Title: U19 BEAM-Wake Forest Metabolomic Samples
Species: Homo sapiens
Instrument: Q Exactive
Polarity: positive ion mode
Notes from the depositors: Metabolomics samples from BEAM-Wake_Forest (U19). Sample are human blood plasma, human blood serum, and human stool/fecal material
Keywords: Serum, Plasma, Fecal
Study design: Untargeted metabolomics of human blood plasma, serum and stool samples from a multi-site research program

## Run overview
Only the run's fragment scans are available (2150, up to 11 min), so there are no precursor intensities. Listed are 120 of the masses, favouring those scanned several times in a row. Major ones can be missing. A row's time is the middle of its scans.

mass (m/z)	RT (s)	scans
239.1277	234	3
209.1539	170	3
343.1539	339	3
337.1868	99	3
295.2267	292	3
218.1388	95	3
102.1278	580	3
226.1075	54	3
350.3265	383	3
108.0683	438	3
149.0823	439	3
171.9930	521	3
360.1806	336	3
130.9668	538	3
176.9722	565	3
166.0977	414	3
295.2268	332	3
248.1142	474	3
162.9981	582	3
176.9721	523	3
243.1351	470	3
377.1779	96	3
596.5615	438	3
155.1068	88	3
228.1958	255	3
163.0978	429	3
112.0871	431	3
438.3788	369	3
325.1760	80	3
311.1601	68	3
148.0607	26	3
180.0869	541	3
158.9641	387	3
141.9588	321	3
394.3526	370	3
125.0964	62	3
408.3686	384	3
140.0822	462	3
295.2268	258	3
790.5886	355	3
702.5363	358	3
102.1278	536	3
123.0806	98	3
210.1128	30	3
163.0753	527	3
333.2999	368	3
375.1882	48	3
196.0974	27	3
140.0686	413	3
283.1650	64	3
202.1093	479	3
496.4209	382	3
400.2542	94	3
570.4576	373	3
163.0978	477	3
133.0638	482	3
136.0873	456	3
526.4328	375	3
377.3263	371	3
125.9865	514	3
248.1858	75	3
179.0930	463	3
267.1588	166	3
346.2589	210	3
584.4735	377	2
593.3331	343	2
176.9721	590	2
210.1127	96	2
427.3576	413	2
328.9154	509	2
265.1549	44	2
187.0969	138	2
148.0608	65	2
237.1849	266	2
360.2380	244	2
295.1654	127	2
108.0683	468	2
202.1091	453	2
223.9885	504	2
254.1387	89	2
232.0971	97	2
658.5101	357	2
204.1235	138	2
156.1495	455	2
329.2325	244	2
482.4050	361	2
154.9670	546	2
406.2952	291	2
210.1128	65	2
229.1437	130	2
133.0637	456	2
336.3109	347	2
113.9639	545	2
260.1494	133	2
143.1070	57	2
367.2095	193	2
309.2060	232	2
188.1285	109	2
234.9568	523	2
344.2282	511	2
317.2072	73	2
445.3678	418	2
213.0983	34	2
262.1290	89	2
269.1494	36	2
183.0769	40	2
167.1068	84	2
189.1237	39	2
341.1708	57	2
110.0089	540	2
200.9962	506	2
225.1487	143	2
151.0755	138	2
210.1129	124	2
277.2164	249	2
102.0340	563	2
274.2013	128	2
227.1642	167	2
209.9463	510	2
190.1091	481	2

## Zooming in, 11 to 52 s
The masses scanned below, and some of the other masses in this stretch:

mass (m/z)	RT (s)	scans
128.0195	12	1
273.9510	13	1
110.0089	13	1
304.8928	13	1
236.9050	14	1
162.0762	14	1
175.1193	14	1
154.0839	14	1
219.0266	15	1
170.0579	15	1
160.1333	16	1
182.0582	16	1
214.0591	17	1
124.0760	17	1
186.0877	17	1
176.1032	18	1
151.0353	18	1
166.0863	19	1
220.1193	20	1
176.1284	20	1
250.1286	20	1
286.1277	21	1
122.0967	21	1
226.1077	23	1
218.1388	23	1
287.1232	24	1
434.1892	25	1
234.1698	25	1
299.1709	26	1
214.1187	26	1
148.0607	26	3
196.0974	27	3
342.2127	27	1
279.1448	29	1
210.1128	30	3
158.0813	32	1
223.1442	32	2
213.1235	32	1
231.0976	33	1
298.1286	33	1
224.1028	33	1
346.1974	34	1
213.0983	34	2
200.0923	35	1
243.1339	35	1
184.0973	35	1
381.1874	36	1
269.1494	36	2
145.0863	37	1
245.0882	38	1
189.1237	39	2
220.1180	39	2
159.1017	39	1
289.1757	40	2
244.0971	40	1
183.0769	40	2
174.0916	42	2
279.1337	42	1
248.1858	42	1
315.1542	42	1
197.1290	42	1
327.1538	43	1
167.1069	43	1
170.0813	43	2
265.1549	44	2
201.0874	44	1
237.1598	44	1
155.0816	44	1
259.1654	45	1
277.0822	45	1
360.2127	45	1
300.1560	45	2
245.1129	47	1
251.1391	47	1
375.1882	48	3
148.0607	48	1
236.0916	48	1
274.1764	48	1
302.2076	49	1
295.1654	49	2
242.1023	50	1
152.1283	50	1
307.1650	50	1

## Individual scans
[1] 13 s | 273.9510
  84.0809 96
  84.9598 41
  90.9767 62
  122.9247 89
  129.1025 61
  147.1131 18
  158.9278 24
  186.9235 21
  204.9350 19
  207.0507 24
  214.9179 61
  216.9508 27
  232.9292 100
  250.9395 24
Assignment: Reads as inorganic or metal-containing ion. This scan alone may not settle the call. (p = 0.72)

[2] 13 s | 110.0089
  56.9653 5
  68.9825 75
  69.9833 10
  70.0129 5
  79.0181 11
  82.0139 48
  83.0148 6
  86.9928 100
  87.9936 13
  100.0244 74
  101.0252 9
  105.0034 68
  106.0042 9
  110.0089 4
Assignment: Reads as magnesium adduct ion (MgC3H4NO2+). (p = 0.96)

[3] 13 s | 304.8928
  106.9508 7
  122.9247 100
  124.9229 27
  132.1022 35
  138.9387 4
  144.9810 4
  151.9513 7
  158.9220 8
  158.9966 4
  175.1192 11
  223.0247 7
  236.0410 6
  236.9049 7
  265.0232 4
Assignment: Reads as inorganic or metal-containing ion. This scan alone may not settle the call. (p = 0.78)

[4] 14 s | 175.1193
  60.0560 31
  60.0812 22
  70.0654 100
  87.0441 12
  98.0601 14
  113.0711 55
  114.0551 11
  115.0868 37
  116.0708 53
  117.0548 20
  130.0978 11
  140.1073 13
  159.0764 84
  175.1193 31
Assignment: Likely Arginine, NC(N)=NCCCC(N)C(=O)O (C6H14N4O2, [M+H]+). (p = 0.88).
Candidates for C6H14N4O2 [M+H]+, with the chance of each: Arginine, NC(N)=NCCCC(N)C(=O)O (0.88) | other (0.12)
Peaks: 175.1193: C6H15N4O2+ (precursor) | 130.0978: C5H12N3O+ (loss of CH3NO) | 116.0708: C5H10NO2+ (piece *CCCC(N)C(=O)O) | 115.0868: C5H11N2O+ (loss of CH4N2O) | 114.0551: C5H8NO2+ (loss of CH7N3) | 113.0711: C5H9N2O+ (loss of CH6N2O) | 98.0601: C5H8NO+ (loss of CH7N3O) | 87.0441: C4H7O2+ (loss of C2H8N4) | 70.0654: C4H8N+ (loss of C2H7N3O2) | 60.0812: C3H10N+ (loss of C3H5N3O2)

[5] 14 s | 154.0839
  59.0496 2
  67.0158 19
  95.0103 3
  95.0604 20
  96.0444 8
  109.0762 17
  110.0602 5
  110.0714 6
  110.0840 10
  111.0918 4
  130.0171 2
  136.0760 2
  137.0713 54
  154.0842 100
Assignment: Ion formula C6H13NNaO2+; adduct and structure open. Another ion of the same compound would help confirm this.

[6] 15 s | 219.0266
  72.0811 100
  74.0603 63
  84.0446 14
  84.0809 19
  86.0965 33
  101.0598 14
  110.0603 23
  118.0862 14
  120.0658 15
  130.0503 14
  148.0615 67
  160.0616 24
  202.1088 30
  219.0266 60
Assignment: Low-mass fragments fit 130.0503 C5H8NO3+, 84.0446 C4H6NO+, 74.0603 C3H8NO+.

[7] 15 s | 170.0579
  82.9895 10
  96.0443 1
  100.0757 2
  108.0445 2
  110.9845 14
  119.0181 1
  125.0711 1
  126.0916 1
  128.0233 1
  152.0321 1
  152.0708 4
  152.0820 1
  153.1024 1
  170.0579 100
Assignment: Ion C6H13KNO2+, likely [M+K]+ of C6H13NO2; structure open. Another ion of the same compound would help confirm this. (p = 0.74).
Peaks: 170.0579: C6H13KNO2+ (precursor) | 110.9845: C3H4KO2+ (loss of C3H9N) | 100.0757: C5H10NO+ (loss of CH3KO) | 82.9895: C2H4KO+ (loss of C4H9NO)

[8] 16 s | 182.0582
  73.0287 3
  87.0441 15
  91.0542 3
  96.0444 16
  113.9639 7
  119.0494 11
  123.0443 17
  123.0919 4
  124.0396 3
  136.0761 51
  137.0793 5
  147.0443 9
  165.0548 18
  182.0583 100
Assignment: Low-mass fragments fit 124.0396 C6H6NO2+, 123.0443 C7H7O2+, 91.0542 C7H7+, 87.0441 C4H7O2+, 73.0287 C3H5O2+.

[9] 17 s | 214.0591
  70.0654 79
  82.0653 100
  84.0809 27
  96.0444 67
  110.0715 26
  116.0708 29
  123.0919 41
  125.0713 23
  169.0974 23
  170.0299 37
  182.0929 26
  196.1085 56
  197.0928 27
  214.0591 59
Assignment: Tentative composition C6H13KN3O3+. This scan alone may not settle the call. (p = 0.76).
Candidates for C6H13N3O3 [M+K]+, with the chance of each: Citrulline, NC(=O)NCCCC(N)C(=O)O (0.17) | other (0.83)
Peaks: 214.0591: C6H13KN3O3+ (precursor) | 125.0713: C6H9N2O+ | 116.0708: C5H10NO2+ (loss of CH3KN2O) | 110.0715: C5H8N3+ | 96.0444: C5H6NO+ | 84.0809: C5H10N+ (loss of CH3KN2O3) | 82.0653: C5H8N+ (loss of CH5KN2O3) | 70.0654: C4H8N+ (loss of C2H5KN2O3)

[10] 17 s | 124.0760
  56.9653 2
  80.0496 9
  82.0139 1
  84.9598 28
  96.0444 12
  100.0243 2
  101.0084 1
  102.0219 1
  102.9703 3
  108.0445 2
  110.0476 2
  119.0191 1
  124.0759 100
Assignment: Ion C7H10NO+, likely [M+H]+ of C7H9NO; structure open.

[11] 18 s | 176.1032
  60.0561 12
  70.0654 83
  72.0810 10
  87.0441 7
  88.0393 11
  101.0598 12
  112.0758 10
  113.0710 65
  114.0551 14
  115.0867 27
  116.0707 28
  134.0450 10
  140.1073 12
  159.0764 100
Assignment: [M+H]+ of C6H13N3O3. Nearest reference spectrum Citrulline, NC(=O)NCCCC(N)C(=O)O; the fit is partial, so an isomer is as likely.
Peaks: 159.0764: C6H11N2O3+ (loss of NH3) | 116.0707: C5H10NO2+ (loss of CH4N2O) | 115.0867: C5H11N2O+ (loss of CH3NO2) | 114.0551: C5H8NO2+ (loss of CH6N2O) | 113.0710: C5H9N2O+ (loss of CH5NO2) | 70.0654: C4H8N+ (loss of C2H6N2O3)

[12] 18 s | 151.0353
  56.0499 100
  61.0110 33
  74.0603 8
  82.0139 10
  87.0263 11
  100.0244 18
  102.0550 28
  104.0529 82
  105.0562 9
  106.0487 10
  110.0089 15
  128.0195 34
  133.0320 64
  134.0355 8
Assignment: Reads as magnesium adduct ion (MgC5H7N2O2+). This scan alone may not settle the call. (p = 0.77)

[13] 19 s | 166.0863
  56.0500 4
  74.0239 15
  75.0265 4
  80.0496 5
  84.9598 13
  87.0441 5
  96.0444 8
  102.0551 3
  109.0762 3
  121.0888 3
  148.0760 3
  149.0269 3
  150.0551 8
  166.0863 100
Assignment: Ion C9H12NO2+, likely [M+H]+ of C9H11NO2; structure open. (p = 0.74).
Candidates for C9H11NO2 [M+H]+, with the chance of each: 4-(Dimethylamino)benzoic acid, CN(C)c1ccc(C(=O)O)cc1 (0.17) | other (0.83)
Peaks: 166.0863: C9H12NO2+ (precursor) | 150.0551: C8H8NO2+ (loss of CH4) | 148.0760: C9H10NO+ (loss of H2O) | 121.0888: C8H11N+• | 102.0551: C4H8NO2+ (loss of C5H4) | 96.0444: C5H6NO+ (loss of C4H6O) | 87.0441: C4H7O2+ (loss of C5H5N) | 80.0496: C5H6N+ (loss of C4H6O2) | 74.0239: C2H4NO2+ (loss of C7H8) | 56.0500: C3H6N+ (loss of C6H6O2)

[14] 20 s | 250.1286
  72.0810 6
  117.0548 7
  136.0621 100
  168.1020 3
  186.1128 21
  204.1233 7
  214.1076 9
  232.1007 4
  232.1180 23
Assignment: Ion C10H20NO6+, likely [M+H]+ of C10H19NO6; structure open. Some main peaks are unassigned, so the spectrum may be mixed.

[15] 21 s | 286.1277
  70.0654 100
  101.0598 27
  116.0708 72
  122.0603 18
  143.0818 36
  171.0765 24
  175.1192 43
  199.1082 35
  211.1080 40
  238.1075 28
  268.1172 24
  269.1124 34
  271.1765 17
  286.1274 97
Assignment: Losses from the precursor: H2O to 268.1172. Low-mass fragments fit 143.0818 C6H11N2O2+, 122.0603 C7H8NO+, 116.0708 C5H10NO2+, 101.0598 C5H9O2+, 70.0654 C4H8N+.

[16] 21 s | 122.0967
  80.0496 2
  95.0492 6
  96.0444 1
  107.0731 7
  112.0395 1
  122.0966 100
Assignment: Ion C8H12N+, likely [M+H]+ of C8H11N; structure open. (p = 0.85).
Candidates for C8H11N [M+H]+, with the chance of each: N,N-Dimethylaniline, CN(C)c1ccccc1 (0.39) | 2,4,6-Trimethylpyridine, Cc1cc(C)nc(C)c1 (0.10) | 4-ethenyl-5-methyl-1,2-dihydropyridine, C=CC1=CCNC=C1C (0.04) | other (0.47)
Peaks: 122.0966: C8H12N+ (precursor) | 107.0731: C7H9N+• | 80.0496: C5H6N+ (loss of C3H6)

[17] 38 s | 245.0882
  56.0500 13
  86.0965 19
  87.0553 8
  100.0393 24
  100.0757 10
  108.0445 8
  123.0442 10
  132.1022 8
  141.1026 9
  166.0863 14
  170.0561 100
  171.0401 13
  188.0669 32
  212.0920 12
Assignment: Ion C8H13N4O5+, likely [M+H]+ of C8H12N4O5; structure open. (p = 0.87). Likely class: Carboxylic acids and derivatives.
Peaks: 188.0669: C6H10N3O4+ (loss of C2H3NO) | 171.0401: C6H7N2O4+ (loss of C2H6N2O) | 170.0561: C6H8N3O3+ (loss of C2H5NO2) | 141.1026: C7H13N2O+ (loss of CN2O4) | 108.0445: C6H6NO+ (loss of C2H7N3O4) | 100.0757: C5H10NO+ (loss of C3H3N3O4) | 100.0393: C4H6NO2+ (loss of C4H7N3O3) | 87.0553: C3H7N2O+ (loss of C5H6N2O4) | 86.0965: C5H12N+ (loss of C3HN3O5) | 56.0500: C3H6N+ (loss of C5H7N3O5)

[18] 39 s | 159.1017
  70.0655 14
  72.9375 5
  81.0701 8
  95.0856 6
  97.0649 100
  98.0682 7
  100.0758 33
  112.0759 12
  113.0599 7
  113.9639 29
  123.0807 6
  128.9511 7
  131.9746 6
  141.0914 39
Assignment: Losses from the precursor: H2O to 141.0914. Low-mass fragments fit 141.0914 C8H13O2+, 113.0599 C6H9O2+, 112.0759 C6H10NO+, 100.0758 C5H10NO+, 97.0649 C6H9O+, 95.0856 C7H11+, 81.0701 C6H9+.

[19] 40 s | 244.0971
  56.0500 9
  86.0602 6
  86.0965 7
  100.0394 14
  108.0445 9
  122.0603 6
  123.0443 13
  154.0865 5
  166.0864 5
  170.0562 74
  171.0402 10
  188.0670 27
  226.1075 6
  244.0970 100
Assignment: Ion formula C14H14NO3+; adduct and structure open. This scan alone may not settle the call.

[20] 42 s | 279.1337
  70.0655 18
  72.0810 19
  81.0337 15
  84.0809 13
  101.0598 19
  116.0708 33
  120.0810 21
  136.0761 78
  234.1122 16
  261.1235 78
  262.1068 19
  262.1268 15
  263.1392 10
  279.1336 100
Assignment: Ion formula C14H19N2O4+; adduct and structure open. (p = 1.00). Likely class: Carboxylic acids and derivatives.
Peaks: 279.1336: C14H19N2O4+ (precursor) | 262.1068: C14H16NO4+ (loss of NH3) | 261.1235: C14H17N2O3+ (loss of H2O) | 234.1122: C13H16NO3+ (loss of CH3NO) | 136.0761: C8H10NO+ (loss of C6H9NO3) | 120.0810: C8H10N+ (loss of C6H9NO4) | 116.0708: C5H10NO2+ (loss of C9H9NO2) | 101.0598: C5H9O2+ (loss of C9H10N2O2) | 84.0809: C5H10N+ (loss of C9H9NO4) | 81.0337: C5H5O+ (loss of C9H14N2O3) | 72.0810: C4H10N+ | 70.0655: C4H8N+

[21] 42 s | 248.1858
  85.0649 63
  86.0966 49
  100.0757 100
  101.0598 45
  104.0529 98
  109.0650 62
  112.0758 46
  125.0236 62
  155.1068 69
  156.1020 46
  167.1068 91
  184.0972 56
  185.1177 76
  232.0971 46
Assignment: Tentative composition C12H26NO4+. (p = 0.77).
Peaks: 185.1177: C10H17O3+ | 167.1068: C10H15O2+ | 155.1068: C9H15O2+ | 109.0650: C7H9O+ | 101.0598: C5H9O2+ (loss of C7H17NO2) | 85.0649: C5H9O+ (loss of C7H17NO3)

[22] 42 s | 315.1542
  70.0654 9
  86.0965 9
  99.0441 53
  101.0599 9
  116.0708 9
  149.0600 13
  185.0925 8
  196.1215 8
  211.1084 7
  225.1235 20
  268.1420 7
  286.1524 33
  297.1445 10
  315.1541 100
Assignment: Tentative composition C14H23N2O6+. This scan alone may not settle the call. (p = 0.75).
Peaks: 315.1541: C14H23N2O6+ (precursor) | 297.1445: C14H21N2O5+ (loss of H2O) | 286.1524: C13H22N2O5+• | 268.1420: C13H20N2O4+• | 225.1235: C11H17N2O3+ (loss of C3H6O3) | 211.1084: C10H15N2O3+ (loss of C4H8O3) | 196.1215: C10H16N2O2+• | 185.0925: C8H13N2O3+ (loss of C6H10O3) | 149.0600: C9H9O2+ (loss of C5H14N2O4) | 116.0708: C5H10NO2+ (loss of C9H13NO4) | 101.0599: C5H9O2+ | 99.0441: C5H7O2+ | 86.0965: C5H12N+ | 70.0654: C4H8N+

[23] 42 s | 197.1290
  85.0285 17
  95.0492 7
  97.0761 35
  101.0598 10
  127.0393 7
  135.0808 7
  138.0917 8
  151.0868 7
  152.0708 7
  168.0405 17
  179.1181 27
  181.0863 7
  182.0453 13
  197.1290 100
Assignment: Losses from the precursor: H2O to 179.1181, C2H7N to 152.0708, C2H6O to 151.0868. Low-mass fragments fit 152.0708 C8H10NO2+, 151.0868 C8H11N2O+, 138.0917 C8H12NO+, 135.0808 C9H11O+, 101.0598 C5H9O2+, 97.0761 C5H9N2+, 95.0492 C6H7O+, 85.0285 C4H5O2+.

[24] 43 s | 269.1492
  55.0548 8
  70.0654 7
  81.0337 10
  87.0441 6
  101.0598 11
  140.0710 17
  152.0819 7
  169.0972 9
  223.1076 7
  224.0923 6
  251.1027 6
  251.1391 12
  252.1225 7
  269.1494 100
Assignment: Tentative composition C13H21N2O4+. (p = 0.59).
Peaks: 269.1494: C13H21N2O4+ (precursor) | 252.1225: C13H18NO4+ (loss of NH3) | 251.1391: C13H19N2O3+ (loss of H2O) | 224.0923: C11H14NO4+ (loss of C2H7N) | 223.1076: C11H15N2O3+ (loss of C2H6O) | 169.0972: C8H13N2O2+ (loss of C5H8O2) | 140.0710: C7H10NO2+ (loss of C6H11NO2) | 101.0598: C5H9O2+ (loss of C8H12N2O2) | 87.0441: C4H7O2+ (loss of C9H14N2O2) | 81.0337: C5H5O+ (loss of C8H16N2O3) | 70.0654: C4H8N+ (loss of C9H13NO4) | 55.0548: C4H7+

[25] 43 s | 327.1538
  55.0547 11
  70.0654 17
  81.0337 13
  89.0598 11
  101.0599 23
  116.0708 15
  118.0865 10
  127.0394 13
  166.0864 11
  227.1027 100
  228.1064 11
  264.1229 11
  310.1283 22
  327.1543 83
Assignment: Tentative composition C15H23N2O6+. (p = 0.78).
Peaks: 327.1543: C15H23N2O6+ (precursor) | 310.1283: C15H20NO6+ (loss of NH3) | 264.1229: C14H18NO4+ (loss of CH5NO2) | 227.1027: C10H15N2O4+ (loss of C5H8O2) | 166.0864: C9H12NO2+ (loss of C6H11NO4) | 127.0394: C6H7O3+ | 118.0865: C5H12NO2+ | 116.0708: C5H10NO2+ | 101.0599: C5H9O2+ | 89.0598: C4H9O2+ | 81.0337: C5H5O+ | 70.0654: C4H8N+ | 55.0547: C4H7+

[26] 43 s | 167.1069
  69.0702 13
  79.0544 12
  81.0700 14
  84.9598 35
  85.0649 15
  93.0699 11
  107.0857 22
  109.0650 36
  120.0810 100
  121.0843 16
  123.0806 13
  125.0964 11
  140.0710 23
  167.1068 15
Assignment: Losses from the precursor: C2H2O to 125.0964, C2H4O2 to 107.0857. Low-mass fragments fit 125.0964 C8H13O+, 123.0806 C8H11O+, 120.0810 C8H10N+, 109.0650 C7H9O+, 107.0857 C8H11+, 93.0699 C7H9+, 85.0649 C5H9O+, 81.0700 C6H9+, 79.0544 C6H7+, 69.0702 C5H9+.

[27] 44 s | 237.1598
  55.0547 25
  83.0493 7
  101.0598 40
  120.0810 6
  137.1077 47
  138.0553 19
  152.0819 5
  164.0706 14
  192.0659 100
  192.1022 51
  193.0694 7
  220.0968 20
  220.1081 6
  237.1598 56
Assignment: Tentative composition C13H21N2O2+. (p = 0.75).
Peaks: 237.1598: C13H21N2O2+ (precursor) | 192.1022: C11H14NO2+ (loss of C2H7N) | 164.0706: C9H10NO2+ (loss of C4H11N) | 138.0553: C7H8NO2+ (loss of C6H13N) | 137.1077: C8H13N2+ (loss of C5H8O2) | 120.0810: C8H10N+ (loss of C5H11NO2) | 101.0598: C5H9O2+ (loss of C8H12N2) | 83.0493: C5H7O+ (loss of C8H14N2O) | 55.0547: C4H7+ (loss of C9H14N2O2)

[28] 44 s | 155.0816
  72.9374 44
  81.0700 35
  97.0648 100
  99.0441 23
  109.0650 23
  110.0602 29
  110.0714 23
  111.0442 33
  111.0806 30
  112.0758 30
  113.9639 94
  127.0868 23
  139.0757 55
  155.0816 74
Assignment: Ion C7H11N2O2+, likely [M+H]+ of C7H10N2O2; structure open. (p = 0.78).
Peaks: 155.0816: C7H11N2O2+ (precursor) | 127.0868: C6H11N2O+ (loss of CO) | 112.0758: C6H10NO+ (loss of HNCO) | 111.0442: C6H7O2+ (loss of CH4N2) | 110.0602: C6H8NO+ (loss of CH3NO) | 99.0441: C5H7O2+ (loss of C2H4N2) | 97.0648: C6H9O+ (loss of CH2N2O) | 81.0700: C6H9+ (loss of CH2N2O2)

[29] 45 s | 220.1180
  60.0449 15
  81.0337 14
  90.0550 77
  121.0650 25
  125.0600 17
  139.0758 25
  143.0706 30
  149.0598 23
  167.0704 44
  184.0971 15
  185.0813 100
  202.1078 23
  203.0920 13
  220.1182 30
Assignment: Ion C9H18NO5+, likely [M+H]+ of C9H17NO5; structure open. (p = 0.80).
Candidates for C9H17NO5 [M+H]+, with the chance of each: pantothenic acid, CC(C)(CO)C(O)C(=O)NCCC(=O)O (0.28) | other (0.72)
Peaks: 220.1182: C9H18NO5+ (precursor) | 203.0920: C9H15O5+ (loss of NH3) | 202.1078: C9H16NO4+ (loss of H2O) | 185.0813: C9H13O4+ (loss of H2O + NH3) | 184.0971: C9H14NO3+ (loss of 2 H2O) | 167.0704: C9H11O3+ (loss of 2 H2O + NH3) | 149.0598: C9H9O2+ | 143.0706: C7H11O3+ (loss of C2H7NO2) | 139.0758: C8H11O2+ | 125.0600: C7H9O2+ | 121.0650: C8H9O+ | 90.0550: C3H8NO2+ (loss of C6H10O3) | 81.0337: C5H5O+ | 60.0449: C2H6NO+ (loss of C7H12O4)

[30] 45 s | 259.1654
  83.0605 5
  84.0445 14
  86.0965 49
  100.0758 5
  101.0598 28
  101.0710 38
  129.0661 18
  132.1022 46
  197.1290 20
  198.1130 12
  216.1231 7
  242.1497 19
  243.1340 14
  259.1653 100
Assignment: Ion formula C12H23N2O4+; adduct and structure open. (p = 0.99).
Peaks: 259.1653: C12H23N2O4+ (precursor) | 243.1340: C11H19N2O4+ (loss of CH4) | 216.1231: C10H18NO4+ (loss of C2H5N) | 198.1130: C10H16NO3+ (loss of C2H7NO) | 197.1290: C10H17N2O2+ (loss of C2H6O2) | 132.1022: C6H14NO2+ (loss of C6H9NO2) | 129.0661: C5H9N2O2+ (loss of C7H14O2) | 101.0710: C4H9N2O+ (loss of C8H14O3) | 101.0598: C5H9O2+ (loss of C7H14N2O2) | 100.0758: C5H10NO+ (loss of C7H13NO3) | 86.0965: C5H12N+ (loss of C7H11NO4) | 84.0445: C4H6NO+ (loss of C8H17NO3) | 83.0605: C4H7N2+ (loss of C8H16O4)

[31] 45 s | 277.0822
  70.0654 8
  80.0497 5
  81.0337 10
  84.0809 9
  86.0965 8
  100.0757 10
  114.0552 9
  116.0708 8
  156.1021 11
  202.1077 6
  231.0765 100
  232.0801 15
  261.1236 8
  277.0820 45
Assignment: Tentative composition C13H13N2O5+. This scan alone may not settle the call. (p = 0.78).
Peaks: 277.0820: C13H13N2O5+ (precursor) | 231.0765: C12H11N2O3+ (loss of CH2O2) | 114.0552: C5H8NO2+ (loss of C8H5NO3) | 81.0337: C5H5O+ (loss of C8H8N2O4) | 80.0497: C5H6N+ (loss of C8H7NO5) | 70.0654: C4H8N+

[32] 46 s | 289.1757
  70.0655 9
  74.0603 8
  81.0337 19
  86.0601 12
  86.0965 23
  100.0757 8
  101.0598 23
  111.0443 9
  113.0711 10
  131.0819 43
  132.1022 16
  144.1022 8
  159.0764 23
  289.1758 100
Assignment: Ion formula C13H25N2O5+; adduct and structure open. (p = 0.93).
Peaks: 289.1758: C13H25N2O5+ (precursor) | 159.0764: C6H11N2O3+ (loss of C7H14O2) | 144.1022: C7H14NO2+ (loss of C6H11NO3) | 132.1022: C6H14NO2+ (loss of C7H11NO3) | 131.0819: C5H11N2O2+ (loss of C8H14O3) | 113.0711: C5H9N2O+ (loss of C8H16O4) | 111.0443: C6H7O2+ (loss of C7H18N2O3) | 101.0598: C5H9O2+ (loss of C8H16N2O3) | 100.0757: C5H10NO+ (loss of C8H15NO4) | 86.0965: C5H12N+ | 86.0601: C4H8NO+ | 81.0337: C5H5O+ | 74.0603: C3H8NO+ | 70.0655: C4H8N+

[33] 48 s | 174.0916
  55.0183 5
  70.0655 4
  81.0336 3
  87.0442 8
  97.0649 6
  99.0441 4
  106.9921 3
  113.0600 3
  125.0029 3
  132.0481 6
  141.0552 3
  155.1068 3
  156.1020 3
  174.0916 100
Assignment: Low-mass fragments fit 81.0336 C5H5O+, 55.0183 C3H3O+.

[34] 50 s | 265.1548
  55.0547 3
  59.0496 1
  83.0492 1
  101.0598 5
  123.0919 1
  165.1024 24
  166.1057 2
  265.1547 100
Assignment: Ion formula C14H21N2O3+; adduct and structure open. (p = 0.99).
Peaks: 265.1547: C14H21N2O3+ (precursor) | 165.1024: C9H13N2O+ (loss of C5H8O2) | 123.0919: C7H11N2+ (loss of C7H10O3) | 101.0598: C5H9O2+ (loss of C9H12N2O) | 83.0492: C5H7O+ (loss of C9H14N2O2) | 55.0547: C4H7+

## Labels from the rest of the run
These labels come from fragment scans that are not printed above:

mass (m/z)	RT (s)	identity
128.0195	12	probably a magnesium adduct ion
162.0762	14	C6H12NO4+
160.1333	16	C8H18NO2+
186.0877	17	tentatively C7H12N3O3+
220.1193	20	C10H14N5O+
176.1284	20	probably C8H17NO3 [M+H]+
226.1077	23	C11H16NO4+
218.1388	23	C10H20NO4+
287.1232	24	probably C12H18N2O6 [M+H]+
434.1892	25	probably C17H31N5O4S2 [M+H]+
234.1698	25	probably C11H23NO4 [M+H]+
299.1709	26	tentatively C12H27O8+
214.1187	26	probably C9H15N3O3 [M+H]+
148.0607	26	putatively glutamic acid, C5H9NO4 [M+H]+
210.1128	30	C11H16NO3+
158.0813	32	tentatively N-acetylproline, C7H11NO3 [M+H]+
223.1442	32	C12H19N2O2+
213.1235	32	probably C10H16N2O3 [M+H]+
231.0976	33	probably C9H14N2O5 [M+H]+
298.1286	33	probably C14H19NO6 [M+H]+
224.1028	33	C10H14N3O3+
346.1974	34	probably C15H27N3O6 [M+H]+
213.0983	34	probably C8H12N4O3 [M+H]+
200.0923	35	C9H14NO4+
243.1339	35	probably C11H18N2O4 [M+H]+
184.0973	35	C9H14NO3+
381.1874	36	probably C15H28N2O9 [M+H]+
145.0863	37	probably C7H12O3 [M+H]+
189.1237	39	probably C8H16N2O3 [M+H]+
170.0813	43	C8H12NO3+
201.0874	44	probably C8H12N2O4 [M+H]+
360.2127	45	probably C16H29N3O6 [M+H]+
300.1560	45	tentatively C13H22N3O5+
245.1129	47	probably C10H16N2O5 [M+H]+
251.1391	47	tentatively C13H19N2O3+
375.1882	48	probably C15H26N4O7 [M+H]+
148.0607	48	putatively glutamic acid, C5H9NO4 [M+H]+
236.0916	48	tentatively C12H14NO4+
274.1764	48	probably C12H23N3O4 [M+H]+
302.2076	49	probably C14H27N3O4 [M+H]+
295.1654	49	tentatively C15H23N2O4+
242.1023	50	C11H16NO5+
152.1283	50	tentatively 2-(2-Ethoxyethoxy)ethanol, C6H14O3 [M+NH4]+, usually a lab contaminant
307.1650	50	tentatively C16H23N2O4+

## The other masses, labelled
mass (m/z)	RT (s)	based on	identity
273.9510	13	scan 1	probably an inorganic or metal-containing ion
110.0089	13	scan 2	probably a magnesium adduct ion
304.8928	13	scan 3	probably an inorganic or metal-containing ion
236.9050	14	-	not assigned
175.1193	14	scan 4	likely Arginine, C6H14N4O2 [M+H]+
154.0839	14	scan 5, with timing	probably [M+Na]+ of the molecule that gives 170.0579 (C6H13NO2)
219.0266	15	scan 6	not assigned
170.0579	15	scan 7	probably C6H13NO2 [M+K]+
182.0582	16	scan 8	not assigned
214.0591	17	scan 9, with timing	probably [M+K]+ of the molecule that gives 176.1032 (tentatively Citrulline or an isomer)
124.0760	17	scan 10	probably C7H9NO [M+H]+
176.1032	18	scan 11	tentatively Citrulline or an isomer, C6H13N3O3 [M+H]+
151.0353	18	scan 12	probably a magnesium adduct ion
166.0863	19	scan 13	probably C9H11NO2 [M+H]+
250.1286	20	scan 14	probably C10H19NO6 [M+H]+ (the spectrum may be mixed)
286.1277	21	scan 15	not assigned
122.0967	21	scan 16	probably C8H11N [M+H]+
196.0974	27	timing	probably [M+H-NH3]+ of the molecule that gives 213.1235 (C10H16N2O3)
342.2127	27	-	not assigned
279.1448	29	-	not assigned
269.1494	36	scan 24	tentatively C13H21N2O4+
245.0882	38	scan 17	probably C8H12N4O5 [M+H]+
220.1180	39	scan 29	probably C9H17NO5 [M+H]+
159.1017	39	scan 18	not assigned
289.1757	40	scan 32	C13H25N2O5+
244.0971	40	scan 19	probably C14H14NO3+
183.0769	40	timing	probably [M+H-H2O]+ of the molecule that gives 201.0874 (C8H12N2O4)
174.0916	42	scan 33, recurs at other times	not assigned (perhaps background, or a peak's tail)
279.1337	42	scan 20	C14H19N2O4+
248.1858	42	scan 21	tentatively C12H26NO4+
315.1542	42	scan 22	tentatively C14H23N2O6+
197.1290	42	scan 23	not assigned
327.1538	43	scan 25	tentatively C15H23N2O6+
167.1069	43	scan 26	not assigned
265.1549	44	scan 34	C14H21N2O3+
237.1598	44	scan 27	tentatively C13H21N2O2+
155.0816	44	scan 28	probably C7H10N2O2 [M+H]+
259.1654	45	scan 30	C12H23N2O4+
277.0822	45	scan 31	tentatively C13H13N2O5+

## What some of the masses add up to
- At 15 s, 2 masses probably come from one molecule, C6H13NO2: 170.0579 [M+K]+ and 154.0839 [M+Na]+.
- At 18 s, 2 masses probably come from one molecule, tentatively Citrulline or an isomer (C6H13N3O3): 176.1032 [M+H]+ and 214.0591 [M+K]+.
- At 32 s, 2 masses probably come from one molecule, C10H16N2O3: 213.1235 [M+H]+ and 196.0974 [M+H-NH3]+.
- At 44 s, 2 masses probably come from one molecule, C8H12N2O4: 201.0874 [M+H]+ and 183.0769 [M+H-H2O]+.